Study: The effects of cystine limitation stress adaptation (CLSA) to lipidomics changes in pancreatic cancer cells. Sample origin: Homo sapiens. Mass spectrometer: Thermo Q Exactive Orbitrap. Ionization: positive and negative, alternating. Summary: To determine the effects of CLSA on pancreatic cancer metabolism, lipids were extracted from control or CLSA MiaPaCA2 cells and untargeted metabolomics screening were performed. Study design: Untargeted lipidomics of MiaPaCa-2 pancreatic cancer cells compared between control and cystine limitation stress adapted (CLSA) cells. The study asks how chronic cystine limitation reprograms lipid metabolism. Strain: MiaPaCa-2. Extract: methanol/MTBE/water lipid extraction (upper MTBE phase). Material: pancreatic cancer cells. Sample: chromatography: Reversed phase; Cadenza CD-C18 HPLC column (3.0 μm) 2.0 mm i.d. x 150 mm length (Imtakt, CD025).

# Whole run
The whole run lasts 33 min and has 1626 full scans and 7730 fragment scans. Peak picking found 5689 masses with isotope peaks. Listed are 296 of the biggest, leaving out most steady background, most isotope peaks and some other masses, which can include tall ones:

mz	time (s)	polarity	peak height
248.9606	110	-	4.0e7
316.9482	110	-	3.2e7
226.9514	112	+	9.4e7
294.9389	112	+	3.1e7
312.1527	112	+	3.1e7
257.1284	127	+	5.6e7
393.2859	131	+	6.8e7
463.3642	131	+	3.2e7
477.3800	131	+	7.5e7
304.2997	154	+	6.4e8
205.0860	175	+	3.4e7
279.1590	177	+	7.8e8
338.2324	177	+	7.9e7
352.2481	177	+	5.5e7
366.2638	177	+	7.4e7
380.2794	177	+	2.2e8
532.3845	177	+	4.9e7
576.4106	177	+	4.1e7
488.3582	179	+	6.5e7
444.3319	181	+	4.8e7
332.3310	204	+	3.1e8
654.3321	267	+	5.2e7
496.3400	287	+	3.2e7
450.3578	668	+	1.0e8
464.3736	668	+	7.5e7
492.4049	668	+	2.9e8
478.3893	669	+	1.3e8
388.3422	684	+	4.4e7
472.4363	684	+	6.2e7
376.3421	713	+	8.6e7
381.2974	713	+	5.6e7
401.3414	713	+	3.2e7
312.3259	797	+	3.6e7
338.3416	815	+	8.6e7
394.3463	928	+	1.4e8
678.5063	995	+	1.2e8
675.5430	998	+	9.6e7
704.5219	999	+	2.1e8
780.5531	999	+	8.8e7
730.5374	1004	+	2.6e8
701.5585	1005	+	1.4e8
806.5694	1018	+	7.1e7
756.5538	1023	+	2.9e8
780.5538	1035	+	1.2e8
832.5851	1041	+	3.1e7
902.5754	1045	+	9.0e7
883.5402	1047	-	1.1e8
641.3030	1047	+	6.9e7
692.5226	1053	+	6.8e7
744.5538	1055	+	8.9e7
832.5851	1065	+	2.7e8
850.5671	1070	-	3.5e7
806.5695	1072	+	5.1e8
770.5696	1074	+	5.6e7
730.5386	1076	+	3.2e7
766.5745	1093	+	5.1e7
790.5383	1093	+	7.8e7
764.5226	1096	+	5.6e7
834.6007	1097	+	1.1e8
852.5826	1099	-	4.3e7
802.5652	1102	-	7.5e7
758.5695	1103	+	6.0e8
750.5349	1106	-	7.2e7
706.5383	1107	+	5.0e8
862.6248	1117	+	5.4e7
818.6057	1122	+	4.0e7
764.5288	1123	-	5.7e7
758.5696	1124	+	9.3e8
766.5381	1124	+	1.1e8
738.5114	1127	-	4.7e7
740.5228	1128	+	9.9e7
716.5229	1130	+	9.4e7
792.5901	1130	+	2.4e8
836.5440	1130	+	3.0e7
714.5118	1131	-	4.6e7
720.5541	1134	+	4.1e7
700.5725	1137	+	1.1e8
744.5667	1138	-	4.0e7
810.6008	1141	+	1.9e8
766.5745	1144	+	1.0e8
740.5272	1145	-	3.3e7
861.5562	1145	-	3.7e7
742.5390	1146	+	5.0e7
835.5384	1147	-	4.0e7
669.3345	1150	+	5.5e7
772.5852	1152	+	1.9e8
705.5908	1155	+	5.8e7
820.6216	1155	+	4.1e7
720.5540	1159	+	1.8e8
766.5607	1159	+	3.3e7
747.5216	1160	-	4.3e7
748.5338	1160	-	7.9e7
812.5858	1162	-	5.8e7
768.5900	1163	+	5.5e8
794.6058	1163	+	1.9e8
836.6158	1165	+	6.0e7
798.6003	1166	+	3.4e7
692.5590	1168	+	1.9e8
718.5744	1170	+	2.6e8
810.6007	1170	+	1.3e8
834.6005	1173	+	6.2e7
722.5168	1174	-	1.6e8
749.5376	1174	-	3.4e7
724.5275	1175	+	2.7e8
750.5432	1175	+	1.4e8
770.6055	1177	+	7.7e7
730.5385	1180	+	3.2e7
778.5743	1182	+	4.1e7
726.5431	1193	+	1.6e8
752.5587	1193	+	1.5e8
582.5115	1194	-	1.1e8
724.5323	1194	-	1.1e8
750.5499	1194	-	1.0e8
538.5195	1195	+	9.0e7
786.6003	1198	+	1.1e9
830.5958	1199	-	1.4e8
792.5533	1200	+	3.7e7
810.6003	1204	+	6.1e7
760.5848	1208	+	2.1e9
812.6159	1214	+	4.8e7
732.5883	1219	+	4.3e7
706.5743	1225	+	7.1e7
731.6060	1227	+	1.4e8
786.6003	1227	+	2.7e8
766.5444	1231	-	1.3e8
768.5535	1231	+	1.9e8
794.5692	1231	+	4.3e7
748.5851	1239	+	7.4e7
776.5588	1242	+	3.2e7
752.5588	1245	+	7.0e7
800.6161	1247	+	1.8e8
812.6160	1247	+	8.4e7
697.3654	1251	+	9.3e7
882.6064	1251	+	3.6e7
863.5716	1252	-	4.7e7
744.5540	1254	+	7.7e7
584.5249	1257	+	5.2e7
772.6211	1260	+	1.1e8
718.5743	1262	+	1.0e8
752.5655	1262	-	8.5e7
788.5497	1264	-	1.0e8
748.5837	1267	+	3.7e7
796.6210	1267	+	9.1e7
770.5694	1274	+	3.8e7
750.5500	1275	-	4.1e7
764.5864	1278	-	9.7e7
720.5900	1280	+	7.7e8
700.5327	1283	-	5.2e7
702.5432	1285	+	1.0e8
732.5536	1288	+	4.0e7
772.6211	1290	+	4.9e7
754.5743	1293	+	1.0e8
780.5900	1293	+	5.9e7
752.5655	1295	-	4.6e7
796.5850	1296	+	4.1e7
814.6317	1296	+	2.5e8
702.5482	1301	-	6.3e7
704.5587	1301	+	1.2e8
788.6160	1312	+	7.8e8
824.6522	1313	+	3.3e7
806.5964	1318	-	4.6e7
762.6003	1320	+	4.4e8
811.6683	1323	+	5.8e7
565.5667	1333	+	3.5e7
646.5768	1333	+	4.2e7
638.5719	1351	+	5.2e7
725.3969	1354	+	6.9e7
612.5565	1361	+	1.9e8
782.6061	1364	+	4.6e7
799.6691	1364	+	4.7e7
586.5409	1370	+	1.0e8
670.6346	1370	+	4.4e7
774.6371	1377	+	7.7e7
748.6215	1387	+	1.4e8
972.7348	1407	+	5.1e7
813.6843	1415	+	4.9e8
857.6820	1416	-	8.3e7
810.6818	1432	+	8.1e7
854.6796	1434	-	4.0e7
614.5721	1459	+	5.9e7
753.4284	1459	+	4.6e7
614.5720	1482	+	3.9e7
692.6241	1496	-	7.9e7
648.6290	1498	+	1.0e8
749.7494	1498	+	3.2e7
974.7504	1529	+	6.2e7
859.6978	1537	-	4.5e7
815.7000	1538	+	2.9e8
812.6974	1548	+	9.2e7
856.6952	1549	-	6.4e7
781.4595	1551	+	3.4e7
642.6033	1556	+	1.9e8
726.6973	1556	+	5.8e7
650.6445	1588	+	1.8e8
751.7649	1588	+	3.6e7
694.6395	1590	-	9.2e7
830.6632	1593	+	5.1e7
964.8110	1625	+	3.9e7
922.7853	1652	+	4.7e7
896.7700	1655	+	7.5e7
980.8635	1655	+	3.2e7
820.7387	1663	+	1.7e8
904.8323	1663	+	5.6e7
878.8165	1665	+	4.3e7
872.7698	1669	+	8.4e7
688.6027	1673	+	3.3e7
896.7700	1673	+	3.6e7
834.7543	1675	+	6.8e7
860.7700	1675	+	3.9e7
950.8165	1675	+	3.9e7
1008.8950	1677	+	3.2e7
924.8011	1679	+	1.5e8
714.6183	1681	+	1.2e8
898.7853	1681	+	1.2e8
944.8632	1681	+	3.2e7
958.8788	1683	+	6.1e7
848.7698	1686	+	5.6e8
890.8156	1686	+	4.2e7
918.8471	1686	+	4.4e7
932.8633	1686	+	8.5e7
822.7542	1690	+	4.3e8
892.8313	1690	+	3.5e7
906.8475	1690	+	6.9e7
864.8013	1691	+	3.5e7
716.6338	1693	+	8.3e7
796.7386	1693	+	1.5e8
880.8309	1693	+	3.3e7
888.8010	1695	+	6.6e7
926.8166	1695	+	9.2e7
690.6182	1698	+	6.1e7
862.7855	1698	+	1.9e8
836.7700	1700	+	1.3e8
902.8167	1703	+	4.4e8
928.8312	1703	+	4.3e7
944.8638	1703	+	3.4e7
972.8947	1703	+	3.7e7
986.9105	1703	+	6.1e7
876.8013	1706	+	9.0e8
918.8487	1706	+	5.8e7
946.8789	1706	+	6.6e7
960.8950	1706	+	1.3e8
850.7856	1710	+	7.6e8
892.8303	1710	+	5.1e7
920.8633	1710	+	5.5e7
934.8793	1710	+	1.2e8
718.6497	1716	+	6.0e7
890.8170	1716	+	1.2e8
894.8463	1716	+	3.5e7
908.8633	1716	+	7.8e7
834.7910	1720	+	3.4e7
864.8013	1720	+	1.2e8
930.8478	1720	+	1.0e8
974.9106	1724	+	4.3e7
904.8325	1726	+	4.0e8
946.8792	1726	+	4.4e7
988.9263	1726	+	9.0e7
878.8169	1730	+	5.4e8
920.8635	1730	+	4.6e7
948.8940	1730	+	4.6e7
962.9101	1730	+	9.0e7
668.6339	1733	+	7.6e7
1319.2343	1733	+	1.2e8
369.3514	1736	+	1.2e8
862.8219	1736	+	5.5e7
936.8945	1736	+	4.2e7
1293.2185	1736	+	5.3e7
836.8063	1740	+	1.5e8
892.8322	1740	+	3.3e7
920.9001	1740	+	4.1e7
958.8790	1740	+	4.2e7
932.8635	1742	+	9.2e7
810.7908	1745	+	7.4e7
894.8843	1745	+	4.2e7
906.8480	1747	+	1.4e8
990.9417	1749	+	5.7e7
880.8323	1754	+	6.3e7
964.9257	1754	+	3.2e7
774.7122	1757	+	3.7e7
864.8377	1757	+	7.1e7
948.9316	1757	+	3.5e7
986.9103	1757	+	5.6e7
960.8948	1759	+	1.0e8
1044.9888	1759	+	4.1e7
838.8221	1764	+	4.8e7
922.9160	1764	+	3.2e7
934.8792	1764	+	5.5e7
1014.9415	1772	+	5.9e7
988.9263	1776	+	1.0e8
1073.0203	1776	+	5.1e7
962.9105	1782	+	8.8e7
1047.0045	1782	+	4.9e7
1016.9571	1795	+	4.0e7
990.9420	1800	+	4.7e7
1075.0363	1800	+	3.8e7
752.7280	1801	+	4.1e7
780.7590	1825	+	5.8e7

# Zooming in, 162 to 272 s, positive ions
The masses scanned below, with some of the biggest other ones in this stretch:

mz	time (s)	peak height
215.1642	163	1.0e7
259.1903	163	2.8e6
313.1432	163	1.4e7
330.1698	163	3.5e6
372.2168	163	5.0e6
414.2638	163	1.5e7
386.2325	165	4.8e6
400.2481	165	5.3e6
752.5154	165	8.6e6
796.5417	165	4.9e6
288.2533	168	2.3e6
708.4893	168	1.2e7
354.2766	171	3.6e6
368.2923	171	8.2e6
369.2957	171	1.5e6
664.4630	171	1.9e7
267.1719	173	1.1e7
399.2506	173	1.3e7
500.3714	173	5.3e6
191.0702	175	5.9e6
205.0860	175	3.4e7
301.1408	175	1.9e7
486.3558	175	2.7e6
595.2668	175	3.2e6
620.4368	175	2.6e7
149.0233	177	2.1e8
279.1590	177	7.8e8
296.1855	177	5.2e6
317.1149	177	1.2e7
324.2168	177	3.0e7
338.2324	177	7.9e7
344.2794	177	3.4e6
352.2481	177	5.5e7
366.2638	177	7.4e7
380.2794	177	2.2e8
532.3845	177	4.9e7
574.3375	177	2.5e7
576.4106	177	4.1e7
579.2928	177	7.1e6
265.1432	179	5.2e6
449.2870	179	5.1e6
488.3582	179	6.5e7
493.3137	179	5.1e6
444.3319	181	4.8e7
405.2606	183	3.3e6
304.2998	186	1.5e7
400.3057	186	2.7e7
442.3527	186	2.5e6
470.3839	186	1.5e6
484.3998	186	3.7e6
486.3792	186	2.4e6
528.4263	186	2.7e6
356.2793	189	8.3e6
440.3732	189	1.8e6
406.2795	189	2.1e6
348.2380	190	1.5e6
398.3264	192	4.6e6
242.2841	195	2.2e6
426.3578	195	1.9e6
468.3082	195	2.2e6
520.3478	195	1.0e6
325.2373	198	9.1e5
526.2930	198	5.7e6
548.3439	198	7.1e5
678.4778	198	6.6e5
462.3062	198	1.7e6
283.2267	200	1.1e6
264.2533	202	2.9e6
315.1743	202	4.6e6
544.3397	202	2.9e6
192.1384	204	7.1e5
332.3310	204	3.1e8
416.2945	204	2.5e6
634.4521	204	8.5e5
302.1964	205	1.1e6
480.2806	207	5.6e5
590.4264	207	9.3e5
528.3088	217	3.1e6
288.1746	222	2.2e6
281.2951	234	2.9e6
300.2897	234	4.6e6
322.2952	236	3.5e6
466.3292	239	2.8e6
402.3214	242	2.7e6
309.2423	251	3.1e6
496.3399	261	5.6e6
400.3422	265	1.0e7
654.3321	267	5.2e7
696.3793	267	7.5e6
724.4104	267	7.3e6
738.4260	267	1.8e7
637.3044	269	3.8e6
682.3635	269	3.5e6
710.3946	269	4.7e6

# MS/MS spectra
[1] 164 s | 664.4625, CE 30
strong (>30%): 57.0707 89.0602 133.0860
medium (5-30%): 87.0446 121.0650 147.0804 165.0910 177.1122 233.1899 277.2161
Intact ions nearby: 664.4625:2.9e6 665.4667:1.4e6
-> Likely formula C34H62O11 ([M+NH4]+, ion C34H66NO11+).
Assigned peaks:
  57.0707 C4H9+
  87.0446 C4H7O2+
  89.0602 C4H9O2+
  121.0650 C8H9O+
  133.0860 C6H13O3+
  147.0804 C10H11O+
  165.0910 C10H13O2+
  177.1122 C8H17O4+
  233.1899 C16H25O+
  277.2161 C18H29O2+
Chance of each structure for C34H62O11 [M+NH4]+:
  Oxtoxynol-10, CC(C)(C)CC(C)(C)c1ccc(OCCOCCOCCOCCOCCOCCOCCOCCOCCOCCO)cc1 (0.48)
  CCCCCCCCc1ccc(OCCOCCOCCOCCOCCOCCOCCOCCOCCOCCO)cc1 (0.10)
  none of these (0.42)

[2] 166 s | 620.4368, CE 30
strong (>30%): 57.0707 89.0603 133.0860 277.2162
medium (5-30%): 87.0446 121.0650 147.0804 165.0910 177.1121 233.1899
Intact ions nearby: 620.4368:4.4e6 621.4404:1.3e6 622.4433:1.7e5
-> Likely formula C32H58O10 ([M+NH4]+, ion C32H62NO10+).
Assigned peaks:
  57.0707 C4H9+
  87.0446 C4H7O2+
  89.0603 C4H9O2+
  121.0650 C8H9O+
  133.0860 C6H13O3+
  147.0804 C10H11O+
  165.0910 C10H13O2+
  177.1121 C8H17O4+
  233.1899 C16H25O+
  277.2162 C18H29O2+
Chance of each structure for C32H58O10 [M+NH4]+:
  Igepal CA, CC(C)(C)CC(C)(C)c1ccc(OCCOCCOCCOCCOCCOCCOCCOCCOCCO)cc1 (0.48)
  CCCCCCCCc1ccc(OCCOCCOCCOCCOCCOCCOCCOCCOCCO)cc1 (0.10)
  none of these (0.42)

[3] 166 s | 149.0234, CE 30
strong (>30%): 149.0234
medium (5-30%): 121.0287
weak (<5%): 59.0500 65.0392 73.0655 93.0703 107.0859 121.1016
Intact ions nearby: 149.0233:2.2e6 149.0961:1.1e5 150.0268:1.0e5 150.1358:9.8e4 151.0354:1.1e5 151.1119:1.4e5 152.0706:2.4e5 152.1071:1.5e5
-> Ion formula C8H5O3+; adduct and structure open.
Assigned peaks:
  65.0392 C5H5+ (C3O3 lost)
  121.0287 C7H5O2+ (CO lost)
  149.0234 precursor

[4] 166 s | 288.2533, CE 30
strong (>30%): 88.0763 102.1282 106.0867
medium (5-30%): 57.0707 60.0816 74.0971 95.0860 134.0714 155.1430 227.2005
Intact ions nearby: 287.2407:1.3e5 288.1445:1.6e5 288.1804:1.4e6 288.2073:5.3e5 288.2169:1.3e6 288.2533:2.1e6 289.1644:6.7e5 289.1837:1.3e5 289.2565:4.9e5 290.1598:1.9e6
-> Ion formula C16H34NO3+; adduct and structure open.
Assigned peaks:
  57.0707 C4H9+
  95.0860 C7H11+
  155.1430 C10H19O+
  227.2005 C14H27O2+ (C2H7NO lost)

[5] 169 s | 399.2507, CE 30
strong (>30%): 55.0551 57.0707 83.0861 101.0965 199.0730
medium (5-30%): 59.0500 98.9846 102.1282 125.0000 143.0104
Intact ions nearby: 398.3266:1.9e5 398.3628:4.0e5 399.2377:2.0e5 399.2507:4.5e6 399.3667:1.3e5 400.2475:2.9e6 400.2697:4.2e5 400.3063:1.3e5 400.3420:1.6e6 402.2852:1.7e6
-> Tri(butoxyethyl)phosphate, C18H39O7P, [M+H]+, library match (level 2). SMILES CCCCOCCOP(=O)(OCCOCCCC)OCCOCCCC. Compound class: Organic acids and derivatives > Organic phosphoric acids and derivatives.
Assigned peaks:
  55.0551 C4H7+
  57.0707 C4H9+
  59.0500 C3H7O+
  83.0861 C6H11+
  98.9846 H4O4P+
  101.0965 C6H13O+
  125.0000 C2H6O4P+
  143.0104 C2H8O5P+
  199.0730 C6H16O5P+

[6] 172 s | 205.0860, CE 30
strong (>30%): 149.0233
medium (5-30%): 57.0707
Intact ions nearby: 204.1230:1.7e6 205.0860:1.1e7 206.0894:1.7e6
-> Ion formula C12H13O3+; adduct and structure open. May be an in-source fragment.
Assigned peaks:
  57.0707 C4H9+
  149.0233 C8H5O3+ (C4H8 lost)

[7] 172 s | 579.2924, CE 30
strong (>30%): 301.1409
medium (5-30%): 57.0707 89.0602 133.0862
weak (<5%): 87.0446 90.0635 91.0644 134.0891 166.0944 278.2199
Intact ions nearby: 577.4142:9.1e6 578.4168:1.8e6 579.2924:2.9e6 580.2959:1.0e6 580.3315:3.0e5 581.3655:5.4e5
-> Ion formula C32H44NaO8+; adduct and structure open.
Assigned peaks:
  57.0707 C4H9+
  301.1409 C16H22NaO4+

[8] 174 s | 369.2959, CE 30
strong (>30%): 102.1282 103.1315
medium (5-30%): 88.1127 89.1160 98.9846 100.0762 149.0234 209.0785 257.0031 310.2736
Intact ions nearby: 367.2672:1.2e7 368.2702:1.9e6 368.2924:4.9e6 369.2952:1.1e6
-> By mass alone: 102.1282 C6H16N+, 100.0762 C5H10NO+, 88.1127 C5H14N+.

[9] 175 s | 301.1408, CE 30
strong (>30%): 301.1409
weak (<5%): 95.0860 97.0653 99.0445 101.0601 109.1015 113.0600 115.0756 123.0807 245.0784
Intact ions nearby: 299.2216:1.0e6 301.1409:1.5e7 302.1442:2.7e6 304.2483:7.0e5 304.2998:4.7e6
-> Likely formula C16H22O4 ([M+Na]+, ion C16H22NaO4+).
Assigned peaks:
  95.0860 C7H11+
  97.0653 C6H9O+
  99.0445 C5H7O2+
  101.0601 C5H9O2+
  109.1015 C8H13+
  113.0600 C6H9O2+
  115.0756 C6H11O2+
  123.0807 C8H11O+
  245.0784 C12H14NaO4+ (C4H8 lost)
  301.1409 precursor

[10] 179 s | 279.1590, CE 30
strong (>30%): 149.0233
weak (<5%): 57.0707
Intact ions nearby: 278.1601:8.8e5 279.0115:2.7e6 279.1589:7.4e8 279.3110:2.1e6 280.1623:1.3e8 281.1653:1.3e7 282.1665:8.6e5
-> Appears at about the same time as scan 9, and the two masses fit one molecule, C16H22O4, as [M+Na]+ there and [M+H]+ here. [M+H]+ of C16H22O4; a weak lead is Dibutyl phthalate, CCCCOC(=O)c1ccccc1C(=O)OCCCC or something close to it. Likely class: Benzene and substituted derivatives.
Assigned peaks:
  57.0707 C4H9+
  149.0233 C8H5O3+
Chance of each structure for C16H22O4 [M+H]+:
  Dibutyl phthalate, CCCCOC(=O)c1ccccc1C(=O)OCCCC (0.41)
  Diisobutyl phthalate, CC(C)COC(=O)c1ccccc1C(=O)OCC(C)C (0.11)
  Octyl hydrogen phthalate, CCCCCCCCOC(=O)c1ccccc1C(=O)O (0.08)
  none of these (0.40)

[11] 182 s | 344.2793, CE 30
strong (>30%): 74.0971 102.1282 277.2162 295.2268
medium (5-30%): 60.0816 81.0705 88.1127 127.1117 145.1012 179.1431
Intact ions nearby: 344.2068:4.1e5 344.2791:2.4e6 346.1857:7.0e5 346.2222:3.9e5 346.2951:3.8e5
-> Ion formula C19H38NO4+; adduct and structure open. Likely class: Fatty Acyls.
Assigned peaks:
  81.0705 C6H9+
  127.1117 C8H15O+
  145.1012 C11H13+
  179.1431 C12H19O+
  277.2162 C18H29O2+
  295.2268 C18H31O3+

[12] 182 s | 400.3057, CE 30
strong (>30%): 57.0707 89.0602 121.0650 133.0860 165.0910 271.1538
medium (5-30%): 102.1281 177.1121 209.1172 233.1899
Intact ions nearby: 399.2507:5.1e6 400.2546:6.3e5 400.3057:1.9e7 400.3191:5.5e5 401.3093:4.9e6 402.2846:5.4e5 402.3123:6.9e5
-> Ion formula C22H42NO5+; adduct and structure open. Likely class: Benzene and substituted derivatives.
Assigned peaks:
  57.0707 C4H9+
  121.0650 C8H9O+
  165.0910 C10H13O2+
  209.1172 C12H17O3+
  271.1538 C14H23O5+

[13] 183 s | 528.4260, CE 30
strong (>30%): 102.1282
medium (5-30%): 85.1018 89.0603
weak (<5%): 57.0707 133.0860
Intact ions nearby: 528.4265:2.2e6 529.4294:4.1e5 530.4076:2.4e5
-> The ion is best explained as C30H58NO6+.
Assigned peaks:
  85.1018 C6H13+

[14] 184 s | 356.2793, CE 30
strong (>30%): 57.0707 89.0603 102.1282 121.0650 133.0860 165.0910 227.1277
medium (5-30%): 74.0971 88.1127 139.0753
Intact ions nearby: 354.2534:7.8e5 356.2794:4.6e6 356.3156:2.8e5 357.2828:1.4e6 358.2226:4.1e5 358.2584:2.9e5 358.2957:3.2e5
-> Ion formula C20H38NO4+; adduct and structure open. Likely class: Benzene and substituted derivatives.
Assigned peaks:
  57.0707 C4H9+
  121.0650 C8H9O+
  139.0753 C8H11O2+
  165.0910 C10H13O2+
  227.1277 C12H19O4+

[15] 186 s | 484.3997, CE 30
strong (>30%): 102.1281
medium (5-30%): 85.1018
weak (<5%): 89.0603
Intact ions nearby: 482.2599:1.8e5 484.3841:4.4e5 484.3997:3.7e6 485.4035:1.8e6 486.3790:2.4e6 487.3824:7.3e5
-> Formula only (level 4): ion C28H54NO5+; adduct uncertain.
Assigned peaks:
  85.1018 C6H13+
  102.1281 C6H16N+

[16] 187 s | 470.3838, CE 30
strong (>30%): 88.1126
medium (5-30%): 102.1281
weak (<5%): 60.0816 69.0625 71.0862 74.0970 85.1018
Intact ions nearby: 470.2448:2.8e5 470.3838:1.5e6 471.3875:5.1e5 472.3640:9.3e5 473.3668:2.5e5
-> Level 4: C27H52NO5+.
Assigned peaks:
  88.1126 C5H14N+
  102.1281 C6H16N+

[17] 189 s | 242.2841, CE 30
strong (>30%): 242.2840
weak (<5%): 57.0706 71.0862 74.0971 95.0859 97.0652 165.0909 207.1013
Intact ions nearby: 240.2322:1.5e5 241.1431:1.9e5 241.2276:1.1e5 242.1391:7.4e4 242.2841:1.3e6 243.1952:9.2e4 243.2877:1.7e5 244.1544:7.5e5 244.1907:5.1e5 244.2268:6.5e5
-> Ion formula C16H36N+; adduct and structure open. Likely class: Organonitrogen compounds.
Assigned peaks:
  57.0706 C4H9+
  71.0862 C5H11+
  74.0971 C4H12N+
  242.2840 precursor

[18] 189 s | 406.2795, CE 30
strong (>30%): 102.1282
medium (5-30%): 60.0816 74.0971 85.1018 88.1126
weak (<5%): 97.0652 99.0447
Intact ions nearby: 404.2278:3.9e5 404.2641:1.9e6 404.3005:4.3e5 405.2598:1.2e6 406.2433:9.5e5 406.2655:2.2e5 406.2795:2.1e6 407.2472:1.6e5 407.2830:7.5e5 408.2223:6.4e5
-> By mass alone: 102.1282 C6H16N+, 88.1126 C5H14N+, 85.1018 C6H13+, 74.0971 C4H12N+. Ranked ion formulas (unconfirmed): C20H40NO7+, score 0.88.

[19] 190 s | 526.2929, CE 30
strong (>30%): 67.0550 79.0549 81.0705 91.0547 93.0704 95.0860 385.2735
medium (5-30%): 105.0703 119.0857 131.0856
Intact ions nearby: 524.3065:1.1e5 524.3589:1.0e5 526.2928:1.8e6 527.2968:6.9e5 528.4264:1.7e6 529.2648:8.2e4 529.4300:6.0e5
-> [M+H]+ of LPE 22:6, C27H44NO7P (rule-based lipid annotation).
Assigned peaks:
  67.0550 C5H7+
  79.0549 C6H7+
  81.0705 C6H9+
  91.0547 C7H7+
  93.0704 C7H9+
  95.0860 C7H11+
  105.0703 C8H9+
  119.0857 C9H11+
  131.0856 C10H11+
  385.2735 C25H37O3+

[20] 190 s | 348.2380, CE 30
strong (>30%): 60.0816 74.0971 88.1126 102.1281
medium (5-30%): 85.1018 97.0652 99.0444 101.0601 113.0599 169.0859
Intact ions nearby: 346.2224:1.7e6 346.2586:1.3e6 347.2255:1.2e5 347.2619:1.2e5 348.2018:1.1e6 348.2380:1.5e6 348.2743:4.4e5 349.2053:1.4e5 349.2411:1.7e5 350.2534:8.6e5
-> Ion formula probably C17H34NO6+. The spectrum may be mixed.
Assigned peaks:
  85.1018 C6H13+
  97.0652 C6H9O+
  99.0444 C5H7O2+
  101.0601 C5H9O2+
  113.0599 C6H9O2+
  169.0859 C9H13O3+

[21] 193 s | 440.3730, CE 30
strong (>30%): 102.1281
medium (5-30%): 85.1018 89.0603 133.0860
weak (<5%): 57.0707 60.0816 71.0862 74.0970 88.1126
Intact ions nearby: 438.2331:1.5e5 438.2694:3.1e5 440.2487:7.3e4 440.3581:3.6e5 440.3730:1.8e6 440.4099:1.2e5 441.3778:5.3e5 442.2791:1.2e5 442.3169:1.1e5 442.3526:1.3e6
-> Ion formula probably C26H50NO4+.
Assigned peaks:
  85.1018 C6H13+
  102.1281 C6H16N+

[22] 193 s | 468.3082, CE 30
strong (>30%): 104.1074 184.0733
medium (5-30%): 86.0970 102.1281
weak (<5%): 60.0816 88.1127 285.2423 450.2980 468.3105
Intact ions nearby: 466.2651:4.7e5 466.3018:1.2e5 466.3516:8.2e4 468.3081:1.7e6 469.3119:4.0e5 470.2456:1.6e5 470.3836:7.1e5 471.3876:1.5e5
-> lysophosphatidylcholine; LPC 14:0; C22H46NO7P; [M+H]+.
Assigned peaks:
  60.0816 C3H10N+
  86.0970 C5H12N+
  102.1281 C6H16N+
  104.1074 C5H14NO+
  184.0733 C5H15NO4P+
  450.2980 C22H45NO6P+ (H2O lost)
  468.3105 precursor

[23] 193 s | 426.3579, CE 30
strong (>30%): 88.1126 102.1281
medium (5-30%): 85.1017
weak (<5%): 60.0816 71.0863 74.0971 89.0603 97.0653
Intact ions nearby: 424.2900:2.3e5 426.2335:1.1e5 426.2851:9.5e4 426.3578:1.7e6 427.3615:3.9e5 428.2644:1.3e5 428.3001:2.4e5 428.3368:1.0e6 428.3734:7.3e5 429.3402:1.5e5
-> The ion is best explained as C25H48NO4+.
Assigned peaks:
  60.0816 C3H10N+
  71.0863 C5H11+
  74.0971 C4H12N+
  85.1017 C6H13+
  88.1126 C5H14N+
  102.1281 C6H16N+

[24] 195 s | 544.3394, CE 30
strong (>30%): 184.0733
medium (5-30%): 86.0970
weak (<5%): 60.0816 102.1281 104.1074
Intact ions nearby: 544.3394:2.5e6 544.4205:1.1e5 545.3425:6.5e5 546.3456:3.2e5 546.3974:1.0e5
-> [M+H]+ of LPC 20:4, C28H50NO7P (rule-based lipid annotation). The chain is known only by its carbons and double bonds.
Assigned peaks:
  86.0970 C5H12N+
  184.0733 C5H15NO4P+

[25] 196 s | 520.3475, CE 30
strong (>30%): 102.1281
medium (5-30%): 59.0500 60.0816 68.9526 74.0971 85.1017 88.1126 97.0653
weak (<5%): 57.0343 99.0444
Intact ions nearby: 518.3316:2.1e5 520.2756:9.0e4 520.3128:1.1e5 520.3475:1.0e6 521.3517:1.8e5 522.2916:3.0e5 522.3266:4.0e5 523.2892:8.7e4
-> Ranked ion formulas (unconfirmed): C26H50NO9+, score 0.68. Under C26H50NO9+: fragments: 99.0444 C5H7O2+, 97.0653 C6H9O+, 85.1017 C6H13+, 59.0500 C3H7O+.

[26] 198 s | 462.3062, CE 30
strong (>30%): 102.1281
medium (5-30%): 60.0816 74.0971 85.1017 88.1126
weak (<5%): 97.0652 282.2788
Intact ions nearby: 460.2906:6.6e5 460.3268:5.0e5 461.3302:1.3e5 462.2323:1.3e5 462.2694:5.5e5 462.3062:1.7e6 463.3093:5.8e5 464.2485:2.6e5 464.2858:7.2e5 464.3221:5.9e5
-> Level 4: C23H44NO8+.
Assigned peaks:
  85.1017 C6H13+

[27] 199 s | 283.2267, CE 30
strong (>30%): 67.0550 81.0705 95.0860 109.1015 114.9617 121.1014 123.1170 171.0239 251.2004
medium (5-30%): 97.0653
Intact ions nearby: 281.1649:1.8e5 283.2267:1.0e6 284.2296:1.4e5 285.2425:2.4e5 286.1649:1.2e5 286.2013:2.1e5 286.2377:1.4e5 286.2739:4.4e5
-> Ion formula C17H31O3+; adduct and structure open.
Assigned peaks:
  67.0550 C5H7+
  81.0705 C6H9+
  95.0860 C7H11+
  97.0653 C6H9O+
  109.1015 C8H13+
  121.1014 C9H13+
  123.1170 C9H15+
  251.2004 C16H27O2+ (CH4O lost)

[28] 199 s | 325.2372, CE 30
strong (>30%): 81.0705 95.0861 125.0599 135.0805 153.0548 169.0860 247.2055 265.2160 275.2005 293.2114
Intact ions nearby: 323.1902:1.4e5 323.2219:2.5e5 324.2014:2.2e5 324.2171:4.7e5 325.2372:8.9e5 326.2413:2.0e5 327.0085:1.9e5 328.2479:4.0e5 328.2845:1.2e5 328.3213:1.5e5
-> Likely formula C19H32O4 ([M+H]+, ion C19H33O4+).
Assigned peaks:
  81.0705 C6H9+
  95.0861 C7H11+
  125.0599 C7H9O2+
  135.0805 C9H11O+
  153.0548 C8H9O3+
  169.0860 C9H13O3+
  247.2055 C17H27O+ (C2H6O3 lost)
  265.2160 C17H29O2+ (C2H4O2 lost)
  275.2005 C18H27O2+
  293.2114 C18H29O3+ (CH4O lost)

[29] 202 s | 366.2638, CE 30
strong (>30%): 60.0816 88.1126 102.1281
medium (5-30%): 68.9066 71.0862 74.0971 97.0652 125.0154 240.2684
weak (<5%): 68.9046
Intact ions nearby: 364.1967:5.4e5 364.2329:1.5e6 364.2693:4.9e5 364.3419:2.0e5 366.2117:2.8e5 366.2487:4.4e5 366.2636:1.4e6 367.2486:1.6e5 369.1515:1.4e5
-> Ion formula C21H36NO4+; adduct and structure open. This ion alone may not settle the call.
Assigned peaks:
  60.0816 C3H10N+
  71.0862 C5H11+
  74.0971 C4H12N+
  88.1126 C5H14N+
  97.0652 C6H9O+
  102.1281 C6H16N+

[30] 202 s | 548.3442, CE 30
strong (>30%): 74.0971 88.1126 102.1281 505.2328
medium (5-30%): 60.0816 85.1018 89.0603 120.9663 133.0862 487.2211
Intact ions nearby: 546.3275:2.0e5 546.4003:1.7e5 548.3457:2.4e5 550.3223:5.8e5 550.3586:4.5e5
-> By mass alone: 133.0862 C6H13O3+, 102.1281 C6H16N+, 89.0603 C4H9O2+, 88.1126 C5H14N+, 85.1018 C6H13+, 74.0971 C4H12N+, 60.0816 C3H10N+. Ranked ion formulas (unconfirmed): C27H50NO10+, score 0.40.

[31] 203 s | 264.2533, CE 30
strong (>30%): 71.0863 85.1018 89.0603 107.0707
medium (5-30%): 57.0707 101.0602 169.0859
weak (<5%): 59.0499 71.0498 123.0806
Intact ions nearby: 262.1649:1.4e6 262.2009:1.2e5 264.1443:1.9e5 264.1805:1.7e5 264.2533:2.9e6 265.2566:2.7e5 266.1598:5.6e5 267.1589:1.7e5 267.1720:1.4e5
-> Likely formula C14H30O3 ([M+NH4]+, ion C14H34NO3+).
Assigned peaks:
  57.0707 C4H9+
  71.0863 C5H11+
  85.1018 C6H13+
  101.0602 C5H9O2+
  107.0707 C4H11O3+
Chance of each structure for C14H30O3 [M+NH4]+:
  2-(2-decoxyethoxy)ethanol, CCCCCCCCCCOCCOCCO (0.24)
  2-[2-(8-methylnonoxy)ethoxy]ethanol, CC(C)CCCCCCCOCCOCCO (0.08)
  2-[2-(7-methylnonoxy)ethoxy]ethanol, CCC(C)CCCCCCOCCOCCO (0.04)
  none of these (0.64)

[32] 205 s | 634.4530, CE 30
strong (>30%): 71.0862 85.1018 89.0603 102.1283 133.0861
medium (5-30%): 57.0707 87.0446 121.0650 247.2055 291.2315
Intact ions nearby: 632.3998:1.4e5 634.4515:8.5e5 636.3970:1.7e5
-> Ion formula C33H64NO10+; adduct and structure open.
Assigned peaks:
  57.0707 C4H9+
  71.0862 C5H11+
  85.1018 C6H13+
  87.0446 C4H7O2+
  89.0603 C4H9O2+
  121.0650 C8H9O+
  133.0861 C6H13O3+
  247.2055 C17H27O+
  291.2315 C19H31O2+

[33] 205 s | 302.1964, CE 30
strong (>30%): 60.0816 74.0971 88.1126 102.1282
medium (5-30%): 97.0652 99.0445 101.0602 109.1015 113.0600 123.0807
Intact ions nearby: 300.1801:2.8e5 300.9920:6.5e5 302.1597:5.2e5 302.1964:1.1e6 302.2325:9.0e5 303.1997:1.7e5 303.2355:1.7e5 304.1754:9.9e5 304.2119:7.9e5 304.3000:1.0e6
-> Ion formula C15H28NO5+; adduct and structure open.
Assigned peaks:
  97.0652 C6H9O+
  99.0445 C5H7O2+
  101.0602 C5H9O2+
  109.1015 C8H13+
  113.0600 C6H9O2+
  123.0807 C8H11O+

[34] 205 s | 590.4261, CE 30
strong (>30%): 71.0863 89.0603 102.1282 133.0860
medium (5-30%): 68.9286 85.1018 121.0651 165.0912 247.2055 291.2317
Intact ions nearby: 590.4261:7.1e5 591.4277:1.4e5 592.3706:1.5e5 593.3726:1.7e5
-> Ion formula C31H60NO9+; adduct and structure open.
Assigned peaks:
  71.0863 C5H11+
  85.1018 C6H13+
  121.0651 C8H9O+
  165.0912 C10H13O2+
  247.2055 C17H27O+
  291.2317 C19H31O2+

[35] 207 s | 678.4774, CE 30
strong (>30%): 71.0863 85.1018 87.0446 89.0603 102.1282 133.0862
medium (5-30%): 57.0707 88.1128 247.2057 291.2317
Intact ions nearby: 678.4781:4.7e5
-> Ion formula C35H68NO11+; adduct and structure open. Likely class: Phenol ethers.
Assigned peaks:
  57.0707 C4H9+
  71.0863 C5H11+
  85.1018 C6H13+
  87.0446 C4H7O2+
  89.0603 C4H9O2+
  133.0862 C6H13O3+
  247.2057 C17H27O+
  291.2317 C19H31O2+

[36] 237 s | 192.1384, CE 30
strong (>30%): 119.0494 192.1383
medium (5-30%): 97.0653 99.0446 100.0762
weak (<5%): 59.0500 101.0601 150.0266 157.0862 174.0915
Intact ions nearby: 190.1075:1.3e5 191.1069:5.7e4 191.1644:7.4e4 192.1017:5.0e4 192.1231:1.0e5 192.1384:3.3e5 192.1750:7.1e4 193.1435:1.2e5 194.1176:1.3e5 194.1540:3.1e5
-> By mass alone: 100.0762 C5H10NO+, 97.0653 C6H9O+.

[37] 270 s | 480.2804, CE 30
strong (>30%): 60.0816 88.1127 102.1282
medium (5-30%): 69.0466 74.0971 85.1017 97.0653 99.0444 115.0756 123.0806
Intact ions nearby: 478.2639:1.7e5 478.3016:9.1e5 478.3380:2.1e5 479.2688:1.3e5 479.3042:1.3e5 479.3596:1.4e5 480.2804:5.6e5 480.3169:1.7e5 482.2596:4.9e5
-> By mass alone: 123.0806 C8H11O+, 115.0756 C6H11O2+, 102.1282 C6H16N+, 99.0444 C5H7O2+, 97.0653 C6H9O+, 88.1127 C5H14N+, 85.1017 C6H13+, 74.0971 C4H12N+.

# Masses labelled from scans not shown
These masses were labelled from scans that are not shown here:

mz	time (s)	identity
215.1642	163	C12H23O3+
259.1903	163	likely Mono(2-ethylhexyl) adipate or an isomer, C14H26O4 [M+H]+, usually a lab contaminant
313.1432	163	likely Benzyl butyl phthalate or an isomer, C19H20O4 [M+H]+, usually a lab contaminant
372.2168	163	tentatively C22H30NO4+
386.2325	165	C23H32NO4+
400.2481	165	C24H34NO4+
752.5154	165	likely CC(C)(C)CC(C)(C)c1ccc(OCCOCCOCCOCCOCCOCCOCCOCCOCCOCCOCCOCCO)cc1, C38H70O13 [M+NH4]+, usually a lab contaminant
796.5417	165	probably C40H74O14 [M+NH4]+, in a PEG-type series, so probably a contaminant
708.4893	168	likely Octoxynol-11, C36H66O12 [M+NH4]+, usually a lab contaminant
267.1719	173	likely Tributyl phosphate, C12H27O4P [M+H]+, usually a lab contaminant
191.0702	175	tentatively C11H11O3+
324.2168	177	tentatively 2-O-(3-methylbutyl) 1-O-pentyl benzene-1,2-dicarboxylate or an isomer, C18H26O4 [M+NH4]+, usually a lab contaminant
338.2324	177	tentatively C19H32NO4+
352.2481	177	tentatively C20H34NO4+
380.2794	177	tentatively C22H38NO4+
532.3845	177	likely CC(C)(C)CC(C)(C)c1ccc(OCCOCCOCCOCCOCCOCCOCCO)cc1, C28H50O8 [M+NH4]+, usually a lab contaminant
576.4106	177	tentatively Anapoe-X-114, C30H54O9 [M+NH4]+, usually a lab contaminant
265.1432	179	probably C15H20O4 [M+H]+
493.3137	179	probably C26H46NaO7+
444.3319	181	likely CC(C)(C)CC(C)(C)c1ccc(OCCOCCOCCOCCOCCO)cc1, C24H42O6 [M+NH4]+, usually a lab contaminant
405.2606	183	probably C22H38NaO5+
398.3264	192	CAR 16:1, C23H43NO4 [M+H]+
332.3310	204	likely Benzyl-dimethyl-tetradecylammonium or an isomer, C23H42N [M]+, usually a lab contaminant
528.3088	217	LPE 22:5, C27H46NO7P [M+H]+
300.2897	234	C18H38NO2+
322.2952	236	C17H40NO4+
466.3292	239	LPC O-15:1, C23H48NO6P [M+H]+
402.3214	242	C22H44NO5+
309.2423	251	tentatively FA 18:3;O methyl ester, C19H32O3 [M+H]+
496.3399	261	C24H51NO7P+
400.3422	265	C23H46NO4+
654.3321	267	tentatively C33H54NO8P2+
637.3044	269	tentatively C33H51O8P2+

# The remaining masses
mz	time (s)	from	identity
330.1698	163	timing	probably [M+NH4]+ of the molecule that gives 313.1432 (likely Benzyl butyl phthalate or an isomer), usually a lab contaminant
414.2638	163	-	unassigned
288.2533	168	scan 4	C16H34NO3+
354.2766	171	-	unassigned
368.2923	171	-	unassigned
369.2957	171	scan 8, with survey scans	probably an isotope peak of 368.2923
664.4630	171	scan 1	probably C34H62O11 [M+NH4]+, in a PEG-type series, so probably a contaminant
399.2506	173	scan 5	putatively Tri(butoxyethyl)phosphate, C18H39O7P [M+H]+, usually a lab contaminant
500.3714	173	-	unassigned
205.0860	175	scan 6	C12H13O3+
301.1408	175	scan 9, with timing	probably [M+Na]+ of the molecule that gives 279.1590 (tentatively Dibutyl phthalate or an isomer), usually a lab contaminant
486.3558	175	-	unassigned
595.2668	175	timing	probably [2M+K]+ of the molecule that gives 279.1590 (tentatively Dibutyl phthalate or an isomer), usually a lab contaminant
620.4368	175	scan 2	probably C32H58O10 [M+NH4]+, in a PEG-type series, so probably a contaminant
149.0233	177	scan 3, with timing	C8H5O3+, probably an in-source fragment of the molecule that gives 279.1590 (tentatively Dibutyl phthalate or an isomer), usually a lab contaminant
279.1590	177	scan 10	tentatively Dibutyl phthalate or an isomer, C16H22O4 [M+H]+, usually a lab contaminant
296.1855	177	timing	probably [M+NH4]+ of the molecule that gives 279.1590 (tentatively Dibutyl phthalate or an isomer), usually a lab contaminant
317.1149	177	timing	probably [M+K]+ of the molecule that gives 279.1590 (tentatively Dibutyl phthalate or an isomer), usually a lab contaminant
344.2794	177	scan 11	C19H38NO4+
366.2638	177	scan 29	probably C21H36NO4+
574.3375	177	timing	probably [2M+NH4]+ of the molecule that gives 279.1590 (tentatively Dibutyl phthalate or an isomer), usually a lab contaminant
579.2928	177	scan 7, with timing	probably [2M+Na]+ of the molecule that gives 279.1590 (tentatively Dibutyl phthalate or an isomer), usually a lab contaminant
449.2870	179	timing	probably [M+Na]+ of the molecule that gives 444.3319 (likely CC(C)(C)CC(C)(C)c1ccc(OCCOCCOCCOCCOCCO)cc1), usually a lab contaminant
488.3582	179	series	likely an ethoxylated polymer, in a series with steps of C2H4O
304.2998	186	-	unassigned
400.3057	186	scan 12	C22H42NO5+, in a PEG-type series, so probably a contaminant
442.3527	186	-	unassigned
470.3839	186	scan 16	C27H52NO5+
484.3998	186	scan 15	C28H54NO5+
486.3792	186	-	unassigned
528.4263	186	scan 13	C30H58NO6+
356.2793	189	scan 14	C20H38NO4+, in a PEG-type series, so probably a contaminant
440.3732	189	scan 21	tentatively C26H50NO4+
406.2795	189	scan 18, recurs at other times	unassigned (perhaps background, or a peak's tail)
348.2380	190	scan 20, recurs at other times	tentatively C17H34NO6+ (the spectrum may be mixed) (perhaps background, or a peak's tail)
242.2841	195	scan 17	C16H36N+
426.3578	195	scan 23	C25H48NO4+
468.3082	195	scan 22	LPC 14:0, C22H46NO7P [M+H]+
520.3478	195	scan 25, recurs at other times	unassigned (perhaps background, or a peak's tail)
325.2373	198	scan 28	probably C19H32O4 [M+H]+
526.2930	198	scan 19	LPE 22:6, C27H44NO7P [M+H]+
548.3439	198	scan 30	unassigned
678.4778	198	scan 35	C35H68NO11+
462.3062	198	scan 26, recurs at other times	C23H44NO8+ (perhaps background, or a peak's tail)
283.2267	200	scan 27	C17H31O3+
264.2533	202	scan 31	probably C14H30O3 [M+NH4]+
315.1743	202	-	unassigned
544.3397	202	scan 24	LPC 20:4, C28H50NO7P [M+H]+
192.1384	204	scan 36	unassigned
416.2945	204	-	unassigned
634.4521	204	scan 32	C33H64NO10+
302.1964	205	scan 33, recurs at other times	C15H28NO5+ (perhaps background, or a peak's tail)
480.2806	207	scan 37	unassigned
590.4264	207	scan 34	C31H60NO9+
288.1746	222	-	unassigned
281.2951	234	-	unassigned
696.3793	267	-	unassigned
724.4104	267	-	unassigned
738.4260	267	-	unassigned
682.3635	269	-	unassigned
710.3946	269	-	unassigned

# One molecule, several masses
- At 163 s, 2 masses probably come from one molecule, likely Benzyl butyl phthalate or an isomer (C19H20O4), usually a lab contaminant: 313.1432 [M+H]+ and 330.1698 [M+NH4]+.
- At 177 s, 8 masses probably come from one molecule, tentatively Dibutyl phthalate or an isomer (C16H22O4), usually a lab contaminant: 279.1590 [M+H]+, 301.1408 [M+Na]+, 296.1855 [M+NH4]+, 317.1149 [M+K]+, 579.2928 [2M+Na]+, 574.3375 [2M+NH4]+, 595.2668 [2M+K]+ and 149.0233 fragment.
- At 181 s, 2 masses probably come from one molecule, likely CC(C)(C)CC(C)(C)c1ccc(OCCOCCOCCOCCOCCO)cc1 (C24H42O6), usually a lab contaminant: 444.3319 [M+NH4]+ and 449.2870 [M+Na]+.